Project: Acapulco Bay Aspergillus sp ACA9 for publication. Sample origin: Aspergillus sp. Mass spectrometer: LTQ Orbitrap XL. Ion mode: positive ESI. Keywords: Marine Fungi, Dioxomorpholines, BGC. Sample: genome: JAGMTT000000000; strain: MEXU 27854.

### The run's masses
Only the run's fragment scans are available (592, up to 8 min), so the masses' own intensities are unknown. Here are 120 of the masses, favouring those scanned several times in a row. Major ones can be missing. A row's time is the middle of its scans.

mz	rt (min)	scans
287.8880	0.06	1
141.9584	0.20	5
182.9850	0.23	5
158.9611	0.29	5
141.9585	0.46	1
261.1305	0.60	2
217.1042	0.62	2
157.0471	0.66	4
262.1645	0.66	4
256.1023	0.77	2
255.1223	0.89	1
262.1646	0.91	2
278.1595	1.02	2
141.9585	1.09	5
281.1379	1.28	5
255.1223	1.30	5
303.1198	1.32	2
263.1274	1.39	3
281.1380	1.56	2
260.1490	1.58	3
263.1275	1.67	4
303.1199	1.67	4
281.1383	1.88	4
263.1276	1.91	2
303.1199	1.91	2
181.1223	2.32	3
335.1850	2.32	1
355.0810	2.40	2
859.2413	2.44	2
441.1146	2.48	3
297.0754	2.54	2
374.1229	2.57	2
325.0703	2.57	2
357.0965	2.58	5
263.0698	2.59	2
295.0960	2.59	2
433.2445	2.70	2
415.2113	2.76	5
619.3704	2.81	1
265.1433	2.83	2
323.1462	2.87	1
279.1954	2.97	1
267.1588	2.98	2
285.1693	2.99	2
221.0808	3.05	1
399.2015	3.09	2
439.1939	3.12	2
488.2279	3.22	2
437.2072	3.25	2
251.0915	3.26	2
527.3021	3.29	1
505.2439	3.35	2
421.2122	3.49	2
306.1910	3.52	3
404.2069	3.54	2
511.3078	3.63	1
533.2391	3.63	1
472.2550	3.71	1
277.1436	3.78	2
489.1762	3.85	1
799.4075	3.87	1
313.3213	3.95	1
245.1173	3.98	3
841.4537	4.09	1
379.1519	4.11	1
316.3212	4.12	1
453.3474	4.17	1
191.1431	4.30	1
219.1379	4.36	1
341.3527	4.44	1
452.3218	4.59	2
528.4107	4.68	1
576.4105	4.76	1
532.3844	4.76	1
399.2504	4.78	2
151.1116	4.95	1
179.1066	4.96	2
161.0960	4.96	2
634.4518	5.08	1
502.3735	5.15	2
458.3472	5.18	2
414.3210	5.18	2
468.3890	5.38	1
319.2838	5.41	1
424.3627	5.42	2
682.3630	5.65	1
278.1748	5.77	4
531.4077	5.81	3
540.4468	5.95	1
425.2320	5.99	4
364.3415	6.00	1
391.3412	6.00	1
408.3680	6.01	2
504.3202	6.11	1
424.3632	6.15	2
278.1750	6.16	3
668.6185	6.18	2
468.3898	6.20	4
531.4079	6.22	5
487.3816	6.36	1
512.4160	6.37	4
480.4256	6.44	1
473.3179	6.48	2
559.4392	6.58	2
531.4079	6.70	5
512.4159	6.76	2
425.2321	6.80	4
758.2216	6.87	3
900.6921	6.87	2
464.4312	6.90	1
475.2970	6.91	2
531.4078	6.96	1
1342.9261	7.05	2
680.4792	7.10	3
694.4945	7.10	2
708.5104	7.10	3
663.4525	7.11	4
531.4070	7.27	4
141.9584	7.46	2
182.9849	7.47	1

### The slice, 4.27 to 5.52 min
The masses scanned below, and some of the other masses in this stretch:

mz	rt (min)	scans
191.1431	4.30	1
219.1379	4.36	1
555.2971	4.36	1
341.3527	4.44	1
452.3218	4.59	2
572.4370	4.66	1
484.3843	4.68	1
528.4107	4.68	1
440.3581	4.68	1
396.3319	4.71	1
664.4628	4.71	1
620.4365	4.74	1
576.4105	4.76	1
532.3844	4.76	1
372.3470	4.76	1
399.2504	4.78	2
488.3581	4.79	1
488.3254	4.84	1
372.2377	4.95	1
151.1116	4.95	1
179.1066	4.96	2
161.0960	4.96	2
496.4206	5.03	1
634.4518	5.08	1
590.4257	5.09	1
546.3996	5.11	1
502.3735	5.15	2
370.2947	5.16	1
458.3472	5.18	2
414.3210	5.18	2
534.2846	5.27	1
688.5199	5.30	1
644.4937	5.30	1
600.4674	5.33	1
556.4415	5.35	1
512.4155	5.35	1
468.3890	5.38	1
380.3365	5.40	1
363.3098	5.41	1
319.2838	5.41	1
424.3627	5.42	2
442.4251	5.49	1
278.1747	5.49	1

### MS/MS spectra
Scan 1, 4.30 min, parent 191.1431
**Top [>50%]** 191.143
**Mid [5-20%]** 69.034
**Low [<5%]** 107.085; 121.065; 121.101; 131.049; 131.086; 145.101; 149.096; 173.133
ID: C13H19O+; most likely C13H18O as [M+H]+. No structure assigned. Confidence 0.71.
Candidates for C13H18O [M+H]+, with the chance of each: Damascenone, CC=CC(=O)C1=C(C)C=CCC1(C)C: 0.17; 4-[(E)-but-2-enylidene]-3,5,5-trimethylcyclohex-2-en-1-one, CC=CC=C1C(C)=CC(=O)CC1(C)C: 0.14; 4,8,8a-trimethyl-1,4a,5,6-tetrahydronaphthalen-2-one, CC1=CC(=O)CC2(C)C(C)=CCCC12: 0.05; not listed: 0.64
Peak assignments: 69.034: C4H5O+; 107.085: C8H11+ (loss of C5H8O); 121.065: C8H9O+ (loss of C5H10); 121.101: C9H13+ (loss of C4H6O); 131.086: C10H11+ (loss of C3H8O); 145.101: C11H13+ (loss of C2H6O); 149.096: C10H13O+ (loss of C3H6); 173.133: C13H17+ (loss of H2O); 191.143: C13H19O+ precursor

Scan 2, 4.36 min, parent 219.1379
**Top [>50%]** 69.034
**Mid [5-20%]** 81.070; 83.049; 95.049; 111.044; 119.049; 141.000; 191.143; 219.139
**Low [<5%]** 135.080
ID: Ion formula C14H19O2+; adduct and structure open. Confidence 0.99.
Peak assignments: 69.034: C4H5O+; 81.070: C6H9+; 83.049: C5H7O+; 95.049: C6H7O+; 111.044: C6H7O2+; 119.049: C8H7O+; 135.080: C9H11O+ (loss of C5H8O); 191.143: C13H19O+ (loss of CO); 219.139: C14H19O2+ precursor

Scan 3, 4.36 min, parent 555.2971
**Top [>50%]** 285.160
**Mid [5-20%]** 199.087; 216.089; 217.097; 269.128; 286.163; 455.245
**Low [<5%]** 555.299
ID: Tentative composition C33H39N4O4+. Confidence 0.61.
Candidates for C33H38N4O4 [M+H]+, with the chance of each: COc1cc(-c2ccc(N3CCCN(c4ccc(-c5cc(OC)c(C)c(OC)c5)cn4)CC3)nc2)cc(OC)c1C: 0.11; not listed: 0.89
Peak assignments: 199.087: C12H11N2O+; 216.089: C12H12N2O2+•; 217.097: C12H13N2O2+; 269.128: C16H17N2O2+; 285.160: C17H21N2O2+; 455.245: C28H31N4O2+; 555.299: C33H39N4O4+ precursor

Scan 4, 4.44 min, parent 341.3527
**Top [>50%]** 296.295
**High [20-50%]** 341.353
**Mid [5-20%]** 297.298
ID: Likely N-[3-(dimethylamino)propyl]hexadecanamide, CCCCCCCCCCCCCCCC(=O)NCCCN(C)C or a close isomer (C21H44N2O, [M+H]+). Confidence 0.71. Class: Fatty Acyls.
Peak assignments: 296.295: C19H38NO+ (loss of C2H7N); 341.353: C21H45N2O+ precursor

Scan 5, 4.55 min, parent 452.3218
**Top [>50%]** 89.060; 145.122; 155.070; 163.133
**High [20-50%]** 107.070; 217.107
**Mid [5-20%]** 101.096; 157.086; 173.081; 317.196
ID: Likely Bis[2-(2-butoxyethoxy)ethyl] hexandioate, CCCCOCCOCCOC(=O)CCCCC(=O)OCCOCCOCCCC (C22H42O8, [M+NH4]+). Confidence 0.71.
Candidates for C22H42O8 [M+NH4]+, with the chance of each: Bis[2-(2-butoxyethoxy)ethyl] hexandioate, CCCCOCCOCCOC(=O)CCCCC(=O)OCCOCCOCCCC: 0.71; bis[2-(2-butoxyethoxy)ethyl] 2-propylpropanedioate, CCCCOCCOCCOC(=O)C(CCC)C(=O)OCCOCCOCCCC: 0.03; not listed: 0.26
Peak assignments: 89.060: C4H9O2+; 101.096: C6H13O+ (piece *CCOCCCC); 107.070: C4H11O3+; 145.122: C8H17O2+ (piece *CCOCCOCCCC); 155.070: C8H11O3+; 157.086: C8H13O3+; 163.133: C8H19O3+ (piece *OCCOCCOCCCC); 173.081: C8H13O4+; 217.107: C10H17O5+

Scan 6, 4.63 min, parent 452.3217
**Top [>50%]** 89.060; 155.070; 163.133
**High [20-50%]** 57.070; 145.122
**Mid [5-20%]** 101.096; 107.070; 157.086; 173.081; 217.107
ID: Likely Bis[2-(2-butoxyethoxy)ethyl] hexandioate, CCCCOCCOCCOC(=O)CCCCC(=O)OCCOCCOCCCC (C22H42O8, [M+NH4]+). Confidence 0.71.
Candidates for C22H42O8 [M+NH4]+, with the chance of each: Bis[2-(2-butoxyethoxy)ethyl] hexandioate, CCCCOCCOCCOC(=O)CCCCC(=O)OCCOCCOCCCC: 0.71; bis[2-(2-butoxyethoxy)ethyl] 2-propylpropanedioate, CCCCOCCOCCOC(=O)C(CCC)C(=O)OCCOCCOCCCC: 0.03; not listed: 0.26
Peak assignments: 57.070: C4H9+ (piece *CCCC); 89.060: C4H9O2+; 101.096: C6H13O+ (piece *CCOCCCC); 107.070: C4H11O3+; 145.122: C8H17O2+ (piece *CCOCCOCCCC); 155.070: C8H11O3+; 157.086: C8H13O3+; 163.133: C8H19O3+ (piece *OCCOCCOCCCC); 173.081: C8H13O4+; 217.107: C10H17O5+

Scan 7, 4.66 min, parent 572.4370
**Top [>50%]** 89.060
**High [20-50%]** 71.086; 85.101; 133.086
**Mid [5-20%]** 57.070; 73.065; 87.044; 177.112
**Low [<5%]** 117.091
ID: Tentatively CCCCCCCCCCOCCOCCOCCOCCOCCOCCOCCOCCOCCO or a related isomer (C28H58O10, [M+NH4]+). Confidence 0.54. Class: Organooxygen compounds.
Peak assignments: 57.070: C4H9+; 71.086: C5H11+; 73.065: C4H9O+; 85.101: C6H13+; 87.044: C4H7O2+; 89.060: C4H9O2+; 117.091: C6H13O2+; 133.086: C6H13O3+; 177.112: C8H17O4+

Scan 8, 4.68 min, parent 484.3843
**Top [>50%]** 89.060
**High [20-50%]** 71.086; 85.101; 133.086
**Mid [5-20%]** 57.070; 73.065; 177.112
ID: Tentatively CCCCCCCCCCOCCOCCOCCOCCOCCOCCOCCO or a related isomer (C24H50O8, [M+NH4]+). Confidence 0.67. Class: Organooxygen compounds.
Peak assignments: 57.070: C4H9+; 71.086: C5H11+; 73.065: C4H9O+; 85.101: C6H13+; 89.060: C4H9O2+; 133.086: C6H13O3+; 177.112: C8H17O4+

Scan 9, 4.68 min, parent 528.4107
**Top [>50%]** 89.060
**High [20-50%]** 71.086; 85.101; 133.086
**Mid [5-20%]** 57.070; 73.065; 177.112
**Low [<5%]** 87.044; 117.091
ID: Likely CCCCCCCCCCOCCOCCOCCOCCOCCOCCOCCOCCO or a close isomer (C26H54O9, [M+NH4]+). Confidence 0.71. Class: Organooxygen compounds.
Peak assignments: 57.070: C4H9+; 71.086: C5H11+; 73.065: C4H9O+; 85.101: C6H13+; 87.044: C4H7O2+; 89.060: C4H9O2+; 117.091: C6H13O2+; 133.086: C6H13O3+; 177.112: C8H17O4+

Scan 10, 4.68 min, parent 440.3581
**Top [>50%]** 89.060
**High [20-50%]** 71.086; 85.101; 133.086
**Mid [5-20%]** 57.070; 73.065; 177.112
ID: Tentatively CCCCCCCCCCOCCOCCOCCOCCOCCOCCO or a related isomer (C22H46O7, [M+NH4]+). Confidence 0.63.
Peak assignments: 57.070: C4H9+; 71.086: C5H11+; 73.065: C4H9O+; 85.101: C6H13+; 89.060: C4H9O2+; 133.086: C6H13O3+; 177.112: C8H17O4+

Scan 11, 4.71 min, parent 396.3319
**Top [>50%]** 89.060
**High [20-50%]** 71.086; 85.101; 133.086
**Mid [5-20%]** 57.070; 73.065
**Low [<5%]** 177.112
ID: Tentatively 2-[2-[2-[2-(2-decoxyethoxy)ethoxy]ethoxy]ethoxy]ethanol, CCCCCCCCCCOCCOCCOCCOCCOCCO or a related isomer (C20H42O6, [M+NH4]+). Confidence 0.52. Class: Organooxygen compounds.
Peak assignments: 57.070: C4H9+; 71.086: C5H11+; 73.065: C4H9O+; 85.101: C6H13+; 89.060: C4H9O2+; 133.086: C6H13O3+; 177.112: C8H17O4+

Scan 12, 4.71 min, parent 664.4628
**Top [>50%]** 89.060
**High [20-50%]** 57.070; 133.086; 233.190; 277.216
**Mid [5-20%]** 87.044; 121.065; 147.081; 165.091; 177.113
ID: C34H66NO11+; most likely C34H62O11 as [M+NH4]+. No structure assigned. Confidence 0.98.
Candidates for C34H62O11 [M+NH4]+, with the chance of each: Oxtoxynol-10, CC(C)(C)CC(C)(C)c1ccc(OCCOCCOCCOCCOCCOCCOCCOCCOCCOCCO)cc1: 0.48; CCCCCCCCc1ccc(OCCOCCOCCOCCOCCOCCOCCOCCOCCOCCO)cc1: 0.10; not listed: 0.42
Peak assignments: 57.070: C4H9+; 87.044: C4H7O2+; 89.060: C4H9O2+; 121.065: C8H9O+; 133.086: C6H13O3+; 147.081: C10H11O+; 165.091: C10H13O2+; 177.113: C8H17O4+; 233.190: C16H25O+; 277.216: C18H29O2+

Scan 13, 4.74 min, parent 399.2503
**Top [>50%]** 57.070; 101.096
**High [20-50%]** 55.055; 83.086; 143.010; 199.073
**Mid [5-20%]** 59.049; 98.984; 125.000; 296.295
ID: Tri(butoxyethyl)phosphate, C18H39O7P, [M+H]+, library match (level 2). SMILES CCCCOCCOP(=O)(OCCOCCCC)OCCOCCCC. Class: Organic acids and derivatives > Organic phosphoric acids and derivatives.
Peak assignments: 55.055: C4H7+; 57.070: C4H9+ (piece *CCCC); 59.049: C3H7O+; 83.086: C6H11+; 98.984: H4O4P+; 101.096: C6H13O+ (piece *CCOCCCC); 125.000: C2H6O4P+; 143.010: C2H8O5P+; 199.073: C6H16O5P+

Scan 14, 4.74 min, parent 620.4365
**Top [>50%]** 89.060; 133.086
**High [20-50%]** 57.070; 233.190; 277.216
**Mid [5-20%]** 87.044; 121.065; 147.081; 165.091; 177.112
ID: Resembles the [M+NH4]+ spectrum of Nonoxynol-9 (CCCCCCCCCc1ccc(OCCOCCOCCOCCOCCOCCOCCOCCOCCO)cc1, m/z 634.4525); the precursor differs by -CH2. Formula C32H58O10, [M+NH4]+. Probably one CH2 fewer (demethylated form or lower homolog); the site is not known. The scaffold is a hypothesis.
Peak assignments: 57.070: C4H9+; 87.044: C4H7O2+; 89.060: C4H9O2+; 121.065: C8H9O+; 133.086: C6H13O3+; 147.081: C10H11O+; 165.091: C10H13O2+; 177.112: C8H17O4+; 233.190: C16H25O+; 277.216: C18H29O2+

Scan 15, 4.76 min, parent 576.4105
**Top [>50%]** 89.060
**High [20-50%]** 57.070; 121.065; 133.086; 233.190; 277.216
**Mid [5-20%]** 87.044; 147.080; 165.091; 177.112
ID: [M+NH4]+ of C30H54O9; best candidate, uncertain: Anapoe-X-114, CC(C)(C)CC(C)(C)c1ccc(OCCOCCOCCOCCOCCOCCOCCOCCO)cc1. Confidence 0.52.
Candidates for C30H54O9 [M+NH4]+, with the chance of each: Anapoe-X-114, CC(C)(C)CC(C)(C)c1ccc(OCCOCCOCCOCCOCCOCCOCCOCCO)cc1: 0.52; CCCCCCCCc1ccc(OCCOCCOCCOCCOCCOCCOCCOCCO)cc1: 0.11; not listed: 0.37
Peak assignments: 57.070: C4H9+; 87.044: C4H7O2+; 89.060: C4H9O2+; 121.065: C8H9O+; 133.086: C6H13O3+; 147.080: C10H11O+; 165.091: C10H13O2+; 177.112: C8H17O4+; 233.190: C16H25O+; 277.216: C18H29O2+

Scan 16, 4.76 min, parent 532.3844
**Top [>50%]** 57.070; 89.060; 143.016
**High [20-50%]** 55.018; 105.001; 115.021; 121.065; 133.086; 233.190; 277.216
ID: Likely CC(C)(C)CC(C)(C)c1ccc(OCCOCCOCCOCCOCCOCCOCCO)cc1 (C28H50O8, [M+NH4]+). Confidence 0.74.
Candidates for C28H50O8 [M+NH4]+, with the chance of each: CC(C)(C)CC(C)(C)c1ccc(OCCOCCOCCOCCOCCOCCOCCO)cc1: 0.74; not listed: 0.26
Peak assignments: 55.018: C3H3O+; 57.070: C4H9+ (piece *C(C)(C)C); 121.065: C8H9O+; 233.190: C16H25O+ (piece *CCOc1ccc(C(C)(C)CC(C)(C)C)cc1); 277.216: C18H29O2+ (piece *CCOCCOc1ccc(C(C)(C)CC(C)(C)C)cc1)

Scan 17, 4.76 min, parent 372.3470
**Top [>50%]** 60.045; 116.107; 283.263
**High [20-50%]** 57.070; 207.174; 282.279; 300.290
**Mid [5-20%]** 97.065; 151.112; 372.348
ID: C22H46NO3+; most likely C22H45NO3 as [M+H]+. No structure assigned. Confidence 0.88.
Peak assignments: 57.070: C4H9+; 60.045: C2H6NO+; 97.065: C6H9O+; 116.107: C6H14NO+; 151.112: C10H15O+; 282.279: C18H36NO+ (loss of C4H10O2); 283.263: C18H35O2+ (loss of C4H11NO); 300.290: C18H38NO2+ (loss of C4H8O); 372.348: C22H46NO3+ precursor

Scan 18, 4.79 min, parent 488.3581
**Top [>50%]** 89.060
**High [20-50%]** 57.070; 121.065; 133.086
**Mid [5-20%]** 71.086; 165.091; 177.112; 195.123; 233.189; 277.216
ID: Likely CC(C)(C)CC(C)(C)c1ccc(OCCOCCOCCOCCOCCOCCO)cc1 (C26H46O7, [M+NH4]+). Confidence 0.76. Class: Benzene and substituted derivatives.
Candidates for C26H46O7 [M+NH4]+, with the chance of each: CC(C)(C)CC(C)(C)c1ccc(OCCOCCOCCOCCOCCOCCO)cc1: 0.76; not listed: 0.24
Peak assignments: 57.070: C4H9+ (piece *C(C)(C)C); 71.086: C5H11+ (piece *CC(C)(C)C); 121.065: C8H9O+; 165.091: C10H13O2+; 195.123: C8H19O5+ (piece *OCCOCCOCCOCCO); 233.189: C16H25O+ (piece *CCOc1ccc(C(C)(C)CC(C)(C)C)cc1)

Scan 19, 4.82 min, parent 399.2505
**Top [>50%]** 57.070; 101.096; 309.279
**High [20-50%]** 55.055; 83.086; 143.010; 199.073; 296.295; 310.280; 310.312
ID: Ion formula C18H40O7P+; adduct and structure open. Confidence 0.97. Class: Organic phosphoric acids and derivatives. This scan alone may not settle the call.
Peak assignments: 55.055: C4H7+; 57.070: C4H9+; 83.086: C6H11+; 101.096: C6H13O+; 143.010: C2H8O5P+; 199.073: C6H16O5P+

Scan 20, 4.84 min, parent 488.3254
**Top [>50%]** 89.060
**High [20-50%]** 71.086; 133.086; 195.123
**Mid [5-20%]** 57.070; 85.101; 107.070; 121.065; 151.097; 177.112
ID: Likely CCCCCCCCCCCCCCOCCOCCOCCOCCOS(=O)(=O)O or a close isomer (C22H46O8S, [M+NH4]+). Confidence 0.71. Class: Organic sulfuric acids and derivatives.
Peak assignments: 57.070: C4H9+; 71.086: C5H11+; 85.101: C6H13+; 89.060: C4H9O2+; 107.070: C4H11O3+; 121.065: C8H9O+; 133.086: C6H13O3+; 151.097: C6H15O4+; 177.112: C8H17O4+; 195.123: C8H19O5+

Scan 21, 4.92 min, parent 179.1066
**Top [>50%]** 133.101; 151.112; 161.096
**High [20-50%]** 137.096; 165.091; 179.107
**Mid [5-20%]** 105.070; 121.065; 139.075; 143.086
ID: Ion formula C11H15O2+; adduct and structure open. Confidence 1.00.
Peak assignments: 105.070: C8H9+ (loss of C3H6O2); 121.065: C8H9O+ (loss of C3H6O); 133.101: C10H13+ (loss of CH2O2); 137.096: C9H13O+ (loss of C2H2O); 139.075: C8H11O2+ (loss of C3H4); 143.086: C11H11+ (loss of 2 H2O); 151.112: C10H15O+ (loss of CO); 161.096: C11H13O+ (loss of H2O); 165.091: C10H13O2+ (loss of CH2); 179.107: C11H15O2+ precursor

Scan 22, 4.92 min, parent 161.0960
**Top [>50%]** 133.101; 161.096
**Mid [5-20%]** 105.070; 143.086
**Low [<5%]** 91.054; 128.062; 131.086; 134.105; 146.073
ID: Ion formula C11H13O+; adduct and structure open. Confidence 1.00.
Peak assignments: 91.054: C7H7+ (loss of C4H6O); 105.070: C8H9+ (loss of C3H4O); 131.086: C10H11+ (loss of CH2O); 133.101: C10H13+ (loss of CO); 143.086: C11H11+ (loss of H2O); 161.096: C11H13O+ precursor

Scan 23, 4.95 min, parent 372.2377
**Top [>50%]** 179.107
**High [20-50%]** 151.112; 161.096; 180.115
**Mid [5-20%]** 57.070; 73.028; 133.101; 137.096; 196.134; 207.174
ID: The ion is best explained as C19H34NO6+.
Peak assignments: 57.070: C4H9+; 73.028: C3H5O2+; 133.101: C10H13+; 137.096: C9H13O+; 151.112: C10H15O+; 161.096: C11H13O+; 179.107: C11H15O2+; 180.115: C11H16O2+•; 196.134: C11H18NO2+; 207.174: C14H23O+

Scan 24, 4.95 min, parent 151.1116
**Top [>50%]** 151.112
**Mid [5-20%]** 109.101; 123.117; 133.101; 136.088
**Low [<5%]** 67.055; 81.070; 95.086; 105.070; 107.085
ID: Ion formula C10H15O+; adduct and structure open. Confidence 1.00.
Peak assignments: 67.055: C5H7+ (loss of C5H8O); 81.070: C6H9+ (loss of C4H6O); 95.086: C7H11+ (loss of C3H4O); 105.070: C8H9+ (loss of C2H6O); 107.085: C8H11+ (loss of C2H4O); 109.101: C8H13+ (loss of C2H2O); 123.117: C9H15+ (loss of CO); 133.101: C10H13+ (loss of H2O); 136.088: C9H12O+•; 151.112: C10H15O+ precursor

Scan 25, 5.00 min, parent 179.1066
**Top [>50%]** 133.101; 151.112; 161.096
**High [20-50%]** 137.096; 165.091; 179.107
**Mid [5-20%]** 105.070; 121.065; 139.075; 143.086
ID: Ion formula C11H15O2+; adduct and structure open. Confidence 1.00.
Peak assignments: 105.070: C8H9+ (loss of C3H6O2); 121.065: C8H9O+ (loss of C3H6O); 133.101: C10H13+ (loss of CH2O2); 137.096: C9H13O+ (loss of C2H2O); 139.075: C8H11O2+ (loss of C3H4); 143.086: C11H11+ (loss of 2 H2O); 151.112: C10H15O+ (loss of CO); 161.096: C11H13O+ (loss of H2O); 165.091: C10H13O2+ (loss of CH2); 179.107: C11H15O2+ precursor

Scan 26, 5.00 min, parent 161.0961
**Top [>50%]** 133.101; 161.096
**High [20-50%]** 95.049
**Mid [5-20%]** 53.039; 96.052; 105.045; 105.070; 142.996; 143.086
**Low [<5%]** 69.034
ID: C11H13O+; most likely C11H12O as [M+H]+. No structure assigned. Confidence 0.72.
Candidates for C11H12O [M+H]+, with the chance of each: 1,2,3,3b,6a,7-hexahydrocyclopenta[a]pentalen-6-one, O=C1C=CC2C3=C(CCC3)CC12: 0.21; 8a-methyl-1,2-dihydroazulen-6-one, CC12C=CC(=O)C=CC1=CCC2: 0.04; 3,7-dimethyl-2H-chromene, CC1=Cc2ccc(C)cc2OC1: 0.04; not listed: 0.71
Peak assignments: 53.039: C4H5+; 69.034: C4H5O+ (loss of C7H8); 95.049: C6H7O+ (loss of C5H6); 105.070: C8H9+ (loss of C3H4O); 133.101: C10H13+ (loss of CO); 143.086: C11H11+ (loss of H2O); 161.096: C11H13O+ precursor

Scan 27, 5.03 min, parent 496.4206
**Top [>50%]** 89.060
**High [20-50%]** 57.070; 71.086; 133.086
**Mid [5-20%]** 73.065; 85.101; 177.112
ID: Tentatively 3,6,9,12,15,18-Hexaoxadotriacontan-1-ol, CCCCCCCCCCCCCCOCCOCCOCCOCCOCCOCCO or a related isomer (C26H54O7, [M+NH4]+). Confidence 0.52.
Candidates for C26H54O7 [M+NH4]+, with the chance of each: 3,6,9,12,15,18-Hexaoxadotriacontan-1-ol, CCCCCCCCCCCCCCOCCOCCOCCOCCOCCOCCO: 0.35; not listed: 0.65
Peak assignments: 57.070: C4H9+; 71.086: C5H11+; 73.065: C4H9O+; 85.101: C6H13+

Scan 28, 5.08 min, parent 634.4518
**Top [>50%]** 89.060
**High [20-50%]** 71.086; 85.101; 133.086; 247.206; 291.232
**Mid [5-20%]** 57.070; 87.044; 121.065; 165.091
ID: [M+NH4]+ of Nonoxynol-9 (C33H60O10); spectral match. CCCCCCCCCc1ccc(OCCOCCOCCOCCOCCOCCOCCOCCOCCO)cc1. Compound class: Phenol ethers.
Peak assignments: 57.070: C4H9+ (piece *CCCC); 71.086: C5H11+ (piece *CCCCC); 85.101: C6H13+ (piece *CCCCCC); 87.044: C4H7O2+; 89.060: C4H9O2+ (piece *CCOCCO); 121.065: C8H9O+; 133.086: C6H13O3+ (piece *CCOCCOCCO); 165.091: C10H13O2+; 247.206: C17H27O+ (piece *CCOc1ccc(CCCCCCCCC)cc1); 291.232: C19H31O2+ (piece *CCOCCOc1ccc(CCCCCCCCC)cc1)

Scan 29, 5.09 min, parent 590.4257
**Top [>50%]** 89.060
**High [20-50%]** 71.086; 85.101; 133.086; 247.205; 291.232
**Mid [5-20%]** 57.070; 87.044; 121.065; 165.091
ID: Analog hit: Nonoxynol-9 | CCCCCCCCCc1ccc(OCCOCCOCCOCCOCCOCCOCCOCCOCCO)cc1 | [M+NH4]+ | delta -44.0262 | -C2H4O. Formula C31H56O9, [M+NH4]+. The formula is firmer than the structure.
Peak assignments: 57.070: C4H9+; 71.086: C5H11+; 85.101: C6H13+; 87.044: C4H7O2+; 121.065: C8H9O+; 165.091: C10H13O2+; 247.205: C17H27O+; 291.232: C19H31O2+

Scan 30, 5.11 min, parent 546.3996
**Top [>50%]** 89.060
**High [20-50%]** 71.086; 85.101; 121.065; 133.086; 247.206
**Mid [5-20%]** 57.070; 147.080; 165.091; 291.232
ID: C29H56NO8+; most likely C29H52O8 as [M+NH4]+. No structure assigned. Confidence 0.98. Class: Phenol ethers.
Candidates for C29H52O8 [M+NH4]+, with the chance of each: CCCCCCCCCc1ccc(OCCOCCOCCOCCOCCOCCOCCO)cc1: 0.49; CCCCCCC(C)(C)c1ccc(OCCOCCOCCOCCOCCOCCOCCO)cc1: 0.06; CCC(C)CCC(CC)c1ccc(OCCOCCOCCOCCOCCOCCOCCO)cc1: 0.05; CC(C)CCCCCCc1ccc(OCCOCCOCCOCCOCCOCCOCCO)cc1: 0.03; not listed: 0.37
Peak assignments: 57.070: C4H9+; 71.086: C5H11+; 85.101: C6H13+; 121.065: C8H9O+; 147.080: C10H11O+; 165.091: C10H13O2+; 247.206: C17H27O+; 291.232: C19H31O2+

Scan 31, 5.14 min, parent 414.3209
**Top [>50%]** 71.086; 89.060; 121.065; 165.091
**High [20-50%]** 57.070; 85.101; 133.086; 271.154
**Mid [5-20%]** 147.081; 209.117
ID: Tentatively nonoxynol 4, CCCCCCCCCc1ccc(OCCOCCOCCOCCO)cc1 or a related isomer (C23H40O5, [M+NH4]+). Confidence 0.51.
Peak assignments: 57.070: C4H9+; 71.086: C5H11+; 85.101: C6H13+; 121.065: C8H9O+; 147.081: C10H11O+; 165.091: C10H13O2+; 209.117: C12H17O3+; 271.154: C14H23O5+

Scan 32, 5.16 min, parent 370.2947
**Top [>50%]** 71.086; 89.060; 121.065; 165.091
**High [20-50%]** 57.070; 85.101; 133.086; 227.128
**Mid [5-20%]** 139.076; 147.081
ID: C21H40NO4+; most likely C21H36O4 as [M+NH4]+. No structure assigned. Confidence 0.96.
Peak assignments: 57.070: C4H9+; 71.086: C5H11+; 85.101: C6H13+; 121.065: C8H9O+; 139.076: C8H11O2+; 147.081: C10H11O+; 165.091: C10H13O2+; 227.128: C12H19O4+

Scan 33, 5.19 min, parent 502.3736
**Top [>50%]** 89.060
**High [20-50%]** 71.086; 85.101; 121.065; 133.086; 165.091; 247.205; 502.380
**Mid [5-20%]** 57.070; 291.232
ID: C27H52NO7+; most likely C27H48O7 as [M+NH4]+. No structure assigned. Confidence 0.96.
Candidates for C27H48O7 [M+NH4]+, with the chance of each: CCCCCCC(C)(C)c1ccc(OCCOCCOCCOCCOCCOCCO)cc1: 0.21; CCCCCCCCCc1ccc(OCCOCCOCCOCCOCCOCCO)cc1: 0.14; not listed: 0.65
Peak assignments: 57.070: C4H9+; 71.086: C5H11+; 85.101: C6H13+; 121.065: C8H9O+; 165.091: C10H13O2+; 247.205: C17H27O+

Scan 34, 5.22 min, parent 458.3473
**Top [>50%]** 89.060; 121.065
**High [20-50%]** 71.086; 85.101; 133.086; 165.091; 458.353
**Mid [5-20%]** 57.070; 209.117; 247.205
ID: Tentatively CCCCCCCCCc1ccc(OCCOCCOCCOCCOCCO)cc1 or a related isomer (C25H44O6, [M+NH4]+). Confidence 0.51. Class: Benzene and substituted derivatives.
Candidates for C25H44O6 [M+NH4]+, with the chance of each: CCCCCCCCCc1ccc(OCCOCCOCCOCCOCCO)cc1: 0.17; CCCCCCC(C)(C)c1ccc(OCCOCCOCCOCCOCCO)cc1: 0.13; not listed: 0.70
Peak assignments: 57.070: C4H9+; 71.086: C5H11+; 85.101: C6H13+; 121.065: C8H9O+; 165.091: C10H13O2+; 209.117: C12H17O3+; 247.205: C17H27O+; 458.353: C25H48NO6+ precursor

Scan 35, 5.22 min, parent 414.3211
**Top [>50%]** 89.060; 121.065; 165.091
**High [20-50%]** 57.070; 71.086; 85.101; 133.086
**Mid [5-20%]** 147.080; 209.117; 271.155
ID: Ion formula C23H44NO5+; adduct and structure open. Confidence 1.00.
Peak assignments: 57.070: C4H9+; 71.086: C5H11+; 85.101: C6H13+; 121.065: C8H9O+; 147.080: C10H11O+; 165.091: C10H13O2+; 209.117: C12H17O3+; 271.155: C14H23O5+

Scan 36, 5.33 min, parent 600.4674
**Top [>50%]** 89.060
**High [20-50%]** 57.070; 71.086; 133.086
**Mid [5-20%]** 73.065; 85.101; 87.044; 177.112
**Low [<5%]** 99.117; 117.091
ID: C30H62O10, seen as [M+NH4]+. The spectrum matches Polidocanol, CCCCCCCCCCCCOCCOCCOCCOCCOCCOCCOCCOCCOCCO (MSI level 2). The spectrum does not place double bonds or branches.
Peak assignments: 57.070: C4H9+; 71.086: C5H11+; 73.065: C4H9O+; 85.101: C6H13+; 87.044: C4H7O2+; 89.060: C4H9O2+; 99.117: C7H15+; 117.091: C6H13O2+; 133.086: C6H13O3+; 177.112: C8H17O4+

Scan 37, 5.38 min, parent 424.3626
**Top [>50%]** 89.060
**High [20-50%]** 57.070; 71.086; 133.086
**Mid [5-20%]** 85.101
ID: Laureth-5, CCCCCCCCCCCCOCCOCCOCCOCCOCCO or a close isomer (C22H46O6, [M+NH4]+). Confidence 0.94. Class: Organooxygen compounds.
Candidates for C22H46O6 [M+NH4]+, with the chance of each: Laureth-5, CCCCCCCCCCCCOCCOCCOCCOCCOCCO: 0.46; CCCCCC(C)CCCCCOCCOCCOCCOCCOCCO: 0.07; CCCCCCCCC(C)CCOCCOCCOCCOCCOCCO: 0.06; CCCCCCC(C)CCCCOCCOCCOCCOCCOCCO: 0.03; not listed: 0.38
Peak assignments: 57.070: C4H9+; 71.086: C5H11+; 85.101: C6H13+

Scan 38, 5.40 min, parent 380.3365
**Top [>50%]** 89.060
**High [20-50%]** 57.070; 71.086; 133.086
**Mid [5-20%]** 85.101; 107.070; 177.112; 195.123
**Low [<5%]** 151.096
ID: Likely 3,6,9,12-Tetraoxatetracosan-1-ol, CCCCCCCCCCCCOCCOCCOCCOCCO or a close isomer (C20H42O5, [M+NH4]+). Confidence 0.81. Class: Organooxygen compounds.
Peak assignments: 57.070: C4H9+; 71.086: C5H11+; 85.101: C6H13+; 107.070: C4H11O3+; 151.096: C6H15O4+; 195.123: C8H19O5+

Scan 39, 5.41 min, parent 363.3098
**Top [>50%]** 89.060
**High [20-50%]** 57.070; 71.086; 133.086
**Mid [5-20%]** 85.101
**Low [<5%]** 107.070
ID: Comes out with scan 38, and together they fit one molecule, C20H42O5, as [M+NH4]+ there and [M+H]+ here. Putatively 3,6,9,12-Tetraoxatetracosan-1-ol (C20H42O5, [M+H]+): CCCCCCCCCCCCOCCOCCOCCOCCO Branching and double-bond position are not determined by this spectrum.
Peak assignments: 57.070: C4H9+; 71.086: C5H11+; 85.101: C6H13+; 107.070: C4H11O3+

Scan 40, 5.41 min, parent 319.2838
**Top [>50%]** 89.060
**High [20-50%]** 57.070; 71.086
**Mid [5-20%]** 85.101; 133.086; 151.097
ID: Putatively Triethylene Glycol Monododecyl Ether (C18H38O4, [M+H]+): CCCCCCCCCCCCOCCOCCOCCO The spectrum does not place double bonds or branches.
Peak assignments: 57.070: C4H9+; 71.086: C5H11+; 85.101: C6H13+; 151.097: C6H15O4+

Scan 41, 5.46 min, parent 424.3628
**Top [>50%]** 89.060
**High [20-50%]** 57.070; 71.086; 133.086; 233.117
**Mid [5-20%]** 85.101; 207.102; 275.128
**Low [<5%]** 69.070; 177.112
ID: Laureth-5, CCCCCCCCCCCCOCCOCCOCCOCCOCCO or a close isomer (C22H46O6, [M+NH4]+). Confidence 0.91. Class: Organooxygen compounds.
Candidates for C22H46O6 [M+NH4]+, with the chance of each: Laureth-5, CCCCCCCCCCCCOCCOCCOCCOCCOCCO: 0.44; CCCCCC(C)CCCCCOCCOCCOCCOCCOCCO: 0.07; CCCCCCCCC(C)CCOCCOCCOCCOCCOCCO: 0.06; CCCCCCC(C)CCCCOCCOCCOCCOCCOCCO: 0.03; not listed: 0.40
Peak assignments: 57.070: C4H9+; 69.070: C5H9+; 71.086: C5H11+; 85.101: C6H13+

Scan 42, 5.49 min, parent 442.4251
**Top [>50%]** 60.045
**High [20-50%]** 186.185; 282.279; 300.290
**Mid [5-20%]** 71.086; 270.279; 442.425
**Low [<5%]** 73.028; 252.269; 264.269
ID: Tentatively the lipid Cer 27:0;O2 (C27H55NO3, [M+H]+). Confidence 0.50.
Peak assignments: 60.045: C2H6NO+; 71.086: C5H11+; 73.028: C3H5O2+; 186.185: C11H24NO+; 252.269: C17H34N+; 270.279: C17H36NO+; 282.279: C18H36NO+; 300.290: C18H38NO2+; 442.425: C27H56NO3+ precursor

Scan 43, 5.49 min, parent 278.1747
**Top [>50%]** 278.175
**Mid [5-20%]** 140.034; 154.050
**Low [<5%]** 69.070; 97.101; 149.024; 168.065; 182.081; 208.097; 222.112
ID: C16H24NO3+; most likely C16H23NO3 as [M+H]+. No structure assigned. Confidence 0.89.
Candidates for C16H23NO3 [M+H]+, with the chance of each: Cordypyridone B, C=CC1(C)CC(C)CC(C)C1c1c(O)ccn(O)c1=O: 0.33; CC1CC(C)C2c3c(ccn(O)c3=O)OC(C)C2(C)C1: 0.16; C=CCC1CC(C)CC(C)C1c1c(O)ccn(O)c1=O: 0.12; Hypocrellutin A, CC1CC(C)C2c3c(ccn(O)c3=O)OC(C)(C1)C2C: 0.10; not listed: 0.29
Peak assignments: 69.070: C5H9+; 97.101: C7H13+; 140.034: C6H6NO3+; 149.024: C8H5O3+; 154.050: C7H8NO3+; 168.065: C8H10NO3+; 182.081: C9H12NO3+ (loss of C7H12); 208.097: C11H14NO3+ (loss of C5H10); 222.112: C12H16NO3+ (loss of C4H8); 278.175: C16H24NO3+ precursor

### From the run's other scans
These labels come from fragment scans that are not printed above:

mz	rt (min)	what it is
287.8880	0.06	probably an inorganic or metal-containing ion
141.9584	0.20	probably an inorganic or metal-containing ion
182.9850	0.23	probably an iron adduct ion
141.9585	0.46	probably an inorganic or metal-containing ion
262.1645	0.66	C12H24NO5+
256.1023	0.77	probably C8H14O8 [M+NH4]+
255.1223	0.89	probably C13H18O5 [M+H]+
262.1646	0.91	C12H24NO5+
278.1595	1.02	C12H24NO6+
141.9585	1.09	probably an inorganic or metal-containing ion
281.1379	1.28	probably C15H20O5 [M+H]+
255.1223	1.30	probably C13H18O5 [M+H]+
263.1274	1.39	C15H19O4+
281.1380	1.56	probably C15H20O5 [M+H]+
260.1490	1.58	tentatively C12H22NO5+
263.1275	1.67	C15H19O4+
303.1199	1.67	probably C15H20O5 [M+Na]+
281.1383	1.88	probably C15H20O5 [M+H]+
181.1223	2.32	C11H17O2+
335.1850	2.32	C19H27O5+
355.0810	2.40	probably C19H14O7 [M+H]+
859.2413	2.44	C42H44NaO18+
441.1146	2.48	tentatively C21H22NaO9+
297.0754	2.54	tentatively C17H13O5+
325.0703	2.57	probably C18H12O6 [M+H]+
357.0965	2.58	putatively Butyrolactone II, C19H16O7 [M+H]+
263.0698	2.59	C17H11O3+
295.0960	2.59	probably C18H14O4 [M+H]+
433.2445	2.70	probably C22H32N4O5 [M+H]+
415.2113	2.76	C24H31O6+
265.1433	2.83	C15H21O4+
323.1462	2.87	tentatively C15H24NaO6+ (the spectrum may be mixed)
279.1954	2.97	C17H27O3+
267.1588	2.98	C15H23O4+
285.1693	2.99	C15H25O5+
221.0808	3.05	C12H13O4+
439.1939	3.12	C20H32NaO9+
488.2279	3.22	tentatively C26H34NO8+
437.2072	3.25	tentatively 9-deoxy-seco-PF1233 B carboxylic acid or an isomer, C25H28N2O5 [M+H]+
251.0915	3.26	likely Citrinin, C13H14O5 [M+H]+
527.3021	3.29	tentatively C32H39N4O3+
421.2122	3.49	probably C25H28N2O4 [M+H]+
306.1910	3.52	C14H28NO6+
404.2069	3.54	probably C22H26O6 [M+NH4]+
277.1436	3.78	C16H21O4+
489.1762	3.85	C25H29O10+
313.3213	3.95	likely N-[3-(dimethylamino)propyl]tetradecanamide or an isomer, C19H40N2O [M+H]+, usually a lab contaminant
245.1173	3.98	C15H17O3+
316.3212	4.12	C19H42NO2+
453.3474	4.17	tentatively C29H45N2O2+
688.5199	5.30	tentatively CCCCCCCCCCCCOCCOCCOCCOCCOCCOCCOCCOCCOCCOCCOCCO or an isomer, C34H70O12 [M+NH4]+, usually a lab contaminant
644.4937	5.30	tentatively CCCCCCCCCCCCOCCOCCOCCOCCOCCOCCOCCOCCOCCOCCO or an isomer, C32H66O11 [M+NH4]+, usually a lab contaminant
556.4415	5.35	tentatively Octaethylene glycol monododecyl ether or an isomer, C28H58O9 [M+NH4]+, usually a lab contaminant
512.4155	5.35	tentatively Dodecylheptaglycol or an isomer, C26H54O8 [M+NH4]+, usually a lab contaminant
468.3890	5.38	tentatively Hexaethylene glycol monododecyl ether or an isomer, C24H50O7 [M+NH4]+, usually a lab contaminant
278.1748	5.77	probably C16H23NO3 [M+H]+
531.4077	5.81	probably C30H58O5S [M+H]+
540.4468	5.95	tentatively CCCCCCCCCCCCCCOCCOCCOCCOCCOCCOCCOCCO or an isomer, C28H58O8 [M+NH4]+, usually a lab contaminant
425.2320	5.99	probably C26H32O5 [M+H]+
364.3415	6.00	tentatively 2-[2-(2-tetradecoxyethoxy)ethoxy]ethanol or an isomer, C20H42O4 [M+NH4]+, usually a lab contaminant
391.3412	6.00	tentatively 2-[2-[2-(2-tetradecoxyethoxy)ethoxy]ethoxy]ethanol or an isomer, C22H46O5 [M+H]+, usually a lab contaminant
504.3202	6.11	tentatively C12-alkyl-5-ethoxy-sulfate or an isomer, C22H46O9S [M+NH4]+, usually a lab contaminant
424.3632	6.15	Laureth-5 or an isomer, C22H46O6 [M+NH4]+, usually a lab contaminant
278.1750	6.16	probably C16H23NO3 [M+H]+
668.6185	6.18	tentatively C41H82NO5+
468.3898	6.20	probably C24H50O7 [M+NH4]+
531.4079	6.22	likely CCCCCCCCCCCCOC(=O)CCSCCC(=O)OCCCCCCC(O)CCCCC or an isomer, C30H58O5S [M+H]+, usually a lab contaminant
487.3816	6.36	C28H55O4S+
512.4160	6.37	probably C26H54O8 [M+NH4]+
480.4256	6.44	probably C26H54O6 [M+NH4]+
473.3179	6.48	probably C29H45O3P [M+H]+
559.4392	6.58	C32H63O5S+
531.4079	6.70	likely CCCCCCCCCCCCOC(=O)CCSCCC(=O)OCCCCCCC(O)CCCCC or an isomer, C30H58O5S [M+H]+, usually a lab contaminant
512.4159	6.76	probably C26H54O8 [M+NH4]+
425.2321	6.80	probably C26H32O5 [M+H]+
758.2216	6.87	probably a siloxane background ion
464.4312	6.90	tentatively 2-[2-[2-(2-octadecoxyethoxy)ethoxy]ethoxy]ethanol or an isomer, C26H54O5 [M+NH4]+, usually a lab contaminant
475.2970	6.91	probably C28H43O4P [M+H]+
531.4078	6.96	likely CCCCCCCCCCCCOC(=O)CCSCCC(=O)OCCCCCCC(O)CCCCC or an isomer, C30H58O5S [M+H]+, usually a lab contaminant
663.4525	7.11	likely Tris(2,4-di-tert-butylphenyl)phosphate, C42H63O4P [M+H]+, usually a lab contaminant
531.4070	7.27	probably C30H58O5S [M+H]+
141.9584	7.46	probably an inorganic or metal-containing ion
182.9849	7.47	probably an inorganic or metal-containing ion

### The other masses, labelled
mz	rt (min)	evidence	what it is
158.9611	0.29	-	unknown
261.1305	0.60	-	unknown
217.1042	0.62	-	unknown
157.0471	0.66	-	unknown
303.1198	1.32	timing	probably [M+Na]+ of the molecule that gives 281.1379 (C15H20O5)
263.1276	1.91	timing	probably [M+H-H2O]+ of the molecule that gives 281.1383 (C15H20O5)
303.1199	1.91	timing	probably [M+Na]+ of the molecule that gives 281.1383 (C15H20O5)
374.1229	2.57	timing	probably [M+NH4]+ of the molecule that gives 357.0965 (putatively Butyrolactone II)
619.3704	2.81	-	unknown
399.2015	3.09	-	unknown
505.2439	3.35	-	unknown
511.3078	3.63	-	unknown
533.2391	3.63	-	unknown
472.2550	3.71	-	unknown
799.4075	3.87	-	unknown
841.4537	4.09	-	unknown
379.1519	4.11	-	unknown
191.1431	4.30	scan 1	probably C13H18O [M+H]+
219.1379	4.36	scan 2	C14H19O2+
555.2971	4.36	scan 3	tentatively C33H39N4O4+
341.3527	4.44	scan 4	likely N-[3-(dimethylamino)propyl]hexadecanamide or an isomer, C21H44N2O [M+H]+, usually a lab contaminant
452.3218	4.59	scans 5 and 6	likely Bis[2-(2-butoxyethoxy)ethyl] hexandioate, C22H42O8 [M+NH4]+, usually a lab contaminant
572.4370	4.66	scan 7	tentatively CCCCCCCCCCOCCOCCOCCOCCOCCOCCOCCOCCOCCO or an isomer, C28H58O10 [M+NH4]+, usually a lab contaminant
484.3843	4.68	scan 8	tentatively CCCCCCCCCCOCCOCCOCCOCCOCCOCCOCCO or an isomer, C24H50O8 [M+NH4]+, usually a lab contaminant
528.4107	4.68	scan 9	likely CCCCCCCCCCOCCOCCOCCOCCOCCOCCOCCOCCO or an isomer, C26H54O9 [M+NH4]+, usually a lab contaminant
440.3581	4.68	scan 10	tentatively CCCCCCCCCCOCCOCCOCCOCCOCCOCCO or an isomer, C22H46O7 [M+NH4]+, usually a lab contaminant
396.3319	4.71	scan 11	tentatively 2-[2-[2-[2-(2-decoxyethoxy)ethoxy]ethoxy]ethoxy]ethanol or an isomer, C20H42O6 [M+NH4]+, usually a lab contaminant
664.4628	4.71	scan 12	probably C34H62O11 [M+NH4]+, in a PEG-type series, so probably a contaminant
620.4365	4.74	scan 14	probably C32H58O10 [M+NH4]+, in a PEG-type series, so probably a contaminant
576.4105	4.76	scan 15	tentatively Anapoe-X-114, C30H54O9 [M+NH4]+, usually a lab contaminant
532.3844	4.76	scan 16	likely CC(C)(C)CC(C)(C)c1ccc(OCCOCCOCCOCCOCCOCCOCCO)cc1, C28H50O8 [M+NH4]+, usually a lab contaminant
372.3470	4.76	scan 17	probably C22H45NO3 [M+H]+
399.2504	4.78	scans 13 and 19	putatively Tri(butoxyethyl)phosphate, C18H39O7P [M+H]+, usually a lab contaminant
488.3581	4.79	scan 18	likely CC(C)(C)CC(C)(C)c1ccc(OCCOCCOCCOCCOCCOCCO)cc1, C26H46O7 [M+NH4]+, usually a lab contaminant
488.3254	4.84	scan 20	likely CCCCCCCCCCCCCCOCCOCCOCCOCCOS(=O)(=O)O or an isomer, C22H46O8S [M+NH4]+, usually a lab contaminant
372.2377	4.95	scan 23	C19H34NO6+
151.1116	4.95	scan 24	C10H15O+
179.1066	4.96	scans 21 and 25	C11H15O2+
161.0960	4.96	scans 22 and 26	probably C11H12O [M+H]+
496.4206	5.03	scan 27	tentatively 3,6,9,12,15,18-Hexaoxadotriacontan-1-ol or an isomer, C26H54O7 [M+NH4]+, usually a lab contaminant
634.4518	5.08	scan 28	putatively Nonoxynol-9, C33H60O10 [M+NH4]+, usually a lab contaminant
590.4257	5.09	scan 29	probably C31H56O9 [M+NH4]+, in a PEG-type series, so probably a contaminant
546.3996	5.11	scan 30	probably C29H52O8 [M+NH4]+, in a PEG-type series, so probably a contaminant
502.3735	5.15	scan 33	probably C27H48O7 [M+NH4]+, in a PEG-type series, so probably a contaminant
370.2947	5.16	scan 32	probably C21H36O4 [M+NH4]+, in a PEG-type series, so probably a contaminant
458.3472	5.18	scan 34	tentatively CCCCCCCCCc1ccc(OCCOCCOCCOCCOCCO)cc1 or an isomer, C25H44O6 [M+NH4]+, usually a lab contaminant
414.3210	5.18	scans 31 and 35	tentatively nonoxynol 4 or an isomer, C23H40O5 [M+NH4]+, usually a lab contaminant
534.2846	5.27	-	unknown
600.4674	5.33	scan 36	putatively Polidocanol or an isomer, C30H62O10 [M+NH4]+, usually a lab contaminant
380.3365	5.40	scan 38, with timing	probably [M+NH4]+ of the molecule that gives 363.3098 (putatively 3,6,9,12-Tetraoxatetracosan-1-ol or an isomer), usually a lab contaminant
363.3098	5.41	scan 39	putatively 3,6,9,12-Tetraoxatetracosan-1-ol or an isomer, C20H42O5 [M+H]+, usually a lab contaminant
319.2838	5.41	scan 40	putatively Triethylene Glycol Monododecyl Ether or an isomer, C18H38O4 [M+H]+, usually a lab contaminant
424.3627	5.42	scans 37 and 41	Laureth-5 or an isomer, C22H46O6 [M+NH4]+, usually a lab contaminant
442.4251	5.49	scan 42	tentatively Cer 27:0;O2, C27H55NO3 [M+H]+
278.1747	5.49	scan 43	probably C16H23NO3 [M+H]+
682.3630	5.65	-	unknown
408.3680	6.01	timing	probably [M+NH4]+ of the molecule that gives 391.3412 (C22H46O5), usually a lab contaminant
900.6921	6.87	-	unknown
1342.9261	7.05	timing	probably [2M+NH4]+ of the molecule that gives 663.4525 (likely Tris(2,4-di-tert-butylphenyl)phosphate), usually a lab contaminant
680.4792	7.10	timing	probably [M+NH4]+ of the molecule that gives 663.4525 (likely Tris(2,4-di-tert-butylphenyl)phosphate), usually a lab contaminant
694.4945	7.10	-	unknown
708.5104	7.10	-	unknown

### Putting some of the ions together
- At 1.28 min, 2 masses probably come from one molecule, C15H20O5: 281.1379 [M+H]+ and 303.1198 [M+Na]+.
- At 1.88 min, 3 masses probably come from one molecule, C15H20O5: 281.1383 [M+H]+, 303.1199 [M+Na]+ and 263.1276 [M+H-H2O]+.
- At 2.58 min, 2 masses probably come from one molecule, putatively Butyrolactone II (C19H16O7): 357.0965 [M+H]+ and 374.1229 [M+NH4]+.
- At 5.41 min, 2 masses probably come from one molecule, putatively 3,6,9,12-Tetraoxatetracosan-1-ol or an isomer (C20H42O5), usually a lab contaminant: 363.3098 [M+H]+ and 380.3365 [M+NH4]+.
- At 6.00 min, 2 masses probably come from one molecule, tentatively 2-[2-[2-(2-tetradecoxyethoxy)ethoxy]ethoxy]ethanol or an isomer (C22H46O5), usually a lab contaminant: 391.3412 [M+H]+ and 408.3680 [M+NH4]+.
- At 7.11 min, 3 masses probably come from one molecule, likely Tris(2,4-di-tert-butylphenyl)phosphate (C42H63O4P), usually a lab contaminant: 663.4525 [M+H]+, 680.4792 [M+NH4]+ and 1342.9261 [2M+NH4]+.